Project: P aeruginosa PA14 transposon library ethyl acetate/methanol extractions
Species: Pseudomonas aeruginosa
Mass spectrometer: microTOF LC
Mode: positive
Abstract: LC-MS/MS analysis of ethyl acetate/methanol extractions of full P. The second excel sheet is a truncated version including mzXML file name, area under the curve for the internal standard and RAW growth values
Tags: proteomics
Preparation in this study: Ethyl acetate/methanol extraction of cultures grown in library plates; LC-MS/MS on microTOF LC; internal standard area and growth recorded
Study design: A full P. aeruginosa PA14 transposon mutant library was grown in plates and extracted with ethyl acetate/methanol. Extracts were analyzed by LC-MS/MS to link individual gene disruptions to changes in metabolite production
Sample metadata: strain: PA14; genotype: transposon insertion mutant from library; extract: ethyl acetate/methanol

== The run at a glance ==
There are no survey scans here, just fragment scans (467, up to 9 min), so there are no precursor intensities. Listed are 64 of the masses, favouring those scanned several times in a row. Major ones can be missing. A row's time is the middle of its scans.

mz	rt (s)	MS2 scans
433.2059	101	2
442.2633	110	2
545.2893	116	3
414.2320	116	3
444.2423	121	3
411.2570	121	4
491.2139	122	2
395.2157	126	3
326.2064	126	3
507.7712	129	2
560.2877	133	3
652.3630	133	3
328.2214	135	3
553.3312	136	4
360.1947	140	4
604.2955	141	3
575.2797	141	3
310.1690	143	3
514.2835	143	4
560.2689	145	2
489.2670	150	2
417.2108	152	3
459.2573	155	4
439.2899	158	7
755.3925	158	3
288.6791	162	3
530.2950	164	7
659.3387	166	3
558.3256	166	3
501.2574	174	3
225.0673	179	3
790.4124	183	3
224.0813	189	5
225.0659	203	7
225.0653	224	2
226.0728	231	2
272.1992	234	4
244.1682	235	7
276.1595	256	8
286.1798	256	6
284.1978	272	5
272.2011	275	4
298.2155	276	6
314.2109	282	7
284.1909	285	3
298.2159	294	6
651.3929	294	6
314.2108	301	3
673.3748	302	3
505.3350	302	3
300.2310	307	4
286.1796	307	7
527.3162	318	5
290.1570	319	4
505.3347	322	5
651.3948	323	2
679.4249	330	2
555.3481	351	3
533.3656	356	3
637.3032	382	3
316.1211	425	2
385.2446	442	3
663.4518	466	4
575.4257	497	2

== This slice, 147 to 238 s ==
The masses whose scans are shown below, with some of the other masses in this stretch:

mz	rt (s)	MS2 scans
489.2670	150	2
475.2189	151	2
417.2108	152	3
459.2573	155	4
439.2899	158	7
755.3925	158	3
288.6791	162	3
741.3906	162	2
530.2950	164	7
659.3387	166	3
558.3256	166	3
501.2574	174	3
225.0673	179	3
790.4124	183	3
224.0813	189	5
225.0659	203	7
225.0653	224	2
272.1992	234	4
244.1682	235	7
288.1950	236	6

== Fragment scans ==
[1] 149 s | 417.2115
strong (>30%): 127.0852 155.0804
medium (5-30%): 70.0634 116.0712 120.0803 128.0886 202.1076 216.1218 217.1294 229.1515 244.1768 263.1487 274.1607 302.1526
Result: Best ion formula, uncertain: C21H29N4O5+. This scan alone may not settle the call. (p = 0.72).
Chance of each structure for C21H28N4O5 [M+H]+:
  NC(Cc1ccccc1)C(=O)N1CCCC1C(=O)NCC(=O)N1CCCC1C(=O)O (20%)
  NCC(=O)N1CCCC1C(=O)NC(Cc1ccccc1)C(=O)N1CCCC1C(=O)O (in silico) (4%)
  other (76%)
Peak assignments:
  274.1607 C20H20N+
  263.1487 C13H19N4O2+
  217.1294 C8H17N4O3+
  216.1218 C10H18NO4+
  202.1076 C9H16NO4+
  155.0804 C7H11N2O2+
  127.0852 C6H11N2O+
  120.0803 C8H10N+
  116.0712 C5H10NO2+
  70.0634 C4H8N+

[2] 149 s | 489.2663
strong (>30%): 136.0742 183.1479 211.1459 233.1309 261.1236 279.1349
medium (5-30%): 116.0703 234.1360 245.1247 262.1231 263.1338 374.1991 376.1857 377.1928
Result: [M+H]+ of C25H36N4O6; a weak lead is CC(C)CC(N)C(=O)N1CCCC1C(=O)NC(Cc1ccc(O)cc1)C(=O)N1CCCC1C(=O)O or something close to it. (p = 0.52). Likely class: Polypeptides.
Chance of each structure for C25H36N4O6 [M+H]+:
  CC(C)CC(N)C(=O)N1CCCC1C(=O)NC(Cc1ccc(O)cc1)C(=O)N1CCCC1C(=O)O (34%)
  CCC(C)C(N)C(=O)N1CCCC1C(=O)NC(Cc1ccc(O)cc1)C(=O)N1CCCC1C(=O)O (in silico) (6%)
  other (60%)
Peak assignments:
  376.1857 C19H26N3O5+
  263.1338 C9H19N4O5+
  262.1231 C18H16NO+
  261.1236 C14H17N2O3+
  245.1247 C9H17N4O4+
  183.1479 C10H19N2O+
  116.0703 C5H10NO2+

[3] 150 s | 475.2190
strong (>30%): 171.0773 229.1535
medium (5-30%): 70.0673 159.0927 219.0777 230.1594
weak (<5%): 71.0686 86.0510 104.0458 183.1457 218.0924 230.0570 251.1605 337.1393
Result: C20H35N4O7S+; most likely C20H34N4O7S as [M+H]+. No structure assigned. This scan alone may not settle the call. (p = 0.78).
Peak assignments:
  229.1535 C11H21N2O3+
  218.0924 C11H12N3O2+
  171.0773 C7H11N2O3+
  159.0927 C10H11N2+

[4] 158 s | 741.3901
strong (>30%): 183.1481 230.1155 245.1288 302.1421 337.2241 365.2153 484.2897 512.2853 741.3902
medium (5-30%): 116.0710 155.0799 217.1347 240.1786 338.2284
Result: [M+H]+ of C36H52N8O9; a weak lead is CCC(C)C(NC(=O)C1CCCN1C(=O)CNC(=O)C1CCCN1C(=O)C(N)Cc1ccccc1)C(=O)N1CCCC1C(=O)NC(CC(N)=O)C(=O)O or something close to it. (p = 0.65). Likely class: Polypeptides.
Peak assignments:
  741.3902 precursor
  217.1347 C13H17N2O+
  183.1481 C10H19N2O+
  116.0710 C5H10NO2+

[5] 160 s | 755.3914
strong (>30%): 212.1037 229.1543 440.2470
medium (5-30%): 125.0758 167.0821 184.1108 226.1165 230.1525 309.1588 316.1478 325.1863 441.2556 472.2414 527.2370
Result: C33H55N8O12+; most likely C33H54N8O12 as [M+H]+. No structure assigned. (p = 0.86).
Peak assignments:
  212.1037 C9H14N3O3+
  184.1108 C13H14N+
  167.0821 C8H11N2O2+

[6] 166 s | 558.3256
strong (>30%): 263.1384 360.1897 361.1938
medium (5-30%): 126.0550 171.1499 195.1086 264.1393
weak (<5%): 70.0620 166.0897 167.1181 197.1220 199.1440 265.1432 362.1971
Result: Likely CC(C)C(N)C(=O)NC(C(=O)N1CCCC1C(=O)N1CCCC1C(=O)NC(Cc1ccccc1)C(=O)O)C(C)C or a close isomer (C29H43N5O6, [M+H]+). (p = 0.77). Likely class: Polypeptides.
Peak assignments:
  263.1384 C14H19N2O3+
  199.1440 C10H19N2O2+
  197.1220 C5H17N4O4+
  195.1086 C5H15N4O4+
  171.1499 C9H19N2O+
  126.0550 C6H8NO2+

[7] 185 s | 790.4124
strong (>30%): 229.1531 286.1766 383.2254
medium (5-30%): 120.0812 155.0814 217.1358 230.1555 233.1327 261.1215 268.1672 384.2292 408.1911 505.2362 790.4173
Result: [M+H]+ of C41H55N7O9; a weak lead is CCC(C)C(NC(=O)C1CCCN1C(=O)CNC(=O)C1CCCN1C(=O)C(Cc1ccccc1)NC(=O)C1CCCN1C(=O)C(N)Cc1ccc(O)cc1)C(=O)O or something close to it. (p = 0.67).
Peak assignments:
  790.4173 precursor
  233.1327 C18H17+
  229.1531 C11H21N2O3+
  217.1358 C13H17N2O+
  155.0814 C7H11N2O2+
  120.0812 C8H10N+

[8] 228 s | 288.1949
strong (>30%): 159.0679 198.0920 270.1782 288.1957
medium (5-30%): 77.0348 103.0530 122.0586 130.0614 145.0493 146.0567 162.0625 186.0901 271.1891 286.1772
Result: Best ion formula, uncertain: C18H26NO2+.

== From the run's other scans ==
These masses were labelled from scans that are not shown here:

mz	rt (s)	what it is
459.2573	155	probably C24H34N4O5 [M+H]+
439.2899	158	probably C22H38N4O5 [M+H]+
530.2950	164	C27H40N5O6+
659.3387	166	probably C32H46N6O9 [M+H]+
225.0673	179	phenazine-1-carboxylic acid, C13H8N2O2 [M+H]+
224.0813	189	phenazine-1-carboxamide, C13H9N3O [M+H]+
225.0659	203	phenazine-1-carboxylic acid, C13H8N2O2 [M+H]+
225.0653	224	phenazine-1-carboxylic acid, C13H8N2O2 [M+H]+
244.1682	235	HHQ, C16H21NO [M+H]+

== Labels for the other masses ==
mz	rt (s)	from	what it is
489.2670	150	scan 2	tentatively CC(C)CC(N)C(=O)N1CCCC1C(=O)NC(Cc1ccc(O)cc1)C(=O)N1CCCC1C(=O)O or an isomer, C25H36N4O6 [M+H]+
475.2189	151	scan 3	probably C20H34N4O7S [M+H]+
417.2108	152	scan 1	tentatively C21H29N4O5+
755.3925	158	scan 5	probably C33H54N8O12 [M+H]+
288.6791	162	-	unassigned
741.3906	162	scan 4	tentatively CCC(C)C(NC(=O)C1CCCN1C(=O)CNC(=O)C1CCCN1C(=O)C(N)Cc1ccccc1)C(=O)N1CCCC1C(=O)NC(CC(N)=O)C(=O)O or an isomer, C36H52N8O9 [M+H]+
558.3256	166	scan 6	likely CC(C)C(N)C(=O)NC(C(=O)N1CCCC1C(=O)N1CCCC1C(=O)NC(Cc1ccccc1)C(=O)O)C(C)C or an isomer, C29H43N5O6 [M+H]+
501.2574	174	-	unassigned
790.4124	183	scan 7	tentatively CCC(C)C(NC(=O)C1CCCN1C(=O)CNC(=O)C1CCCN1C(=O)C(Cc1ccccc1)NC(=O)C1CCCN1C(=O)C(N)Cc1ccc(O)cc1)C(=O)O or an isomer, C41H55N7O9 [M+H]+
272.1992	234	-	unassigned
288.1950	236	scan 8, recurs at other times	tentatively C18H26NO2+ (perhaps background, or a peak's tail)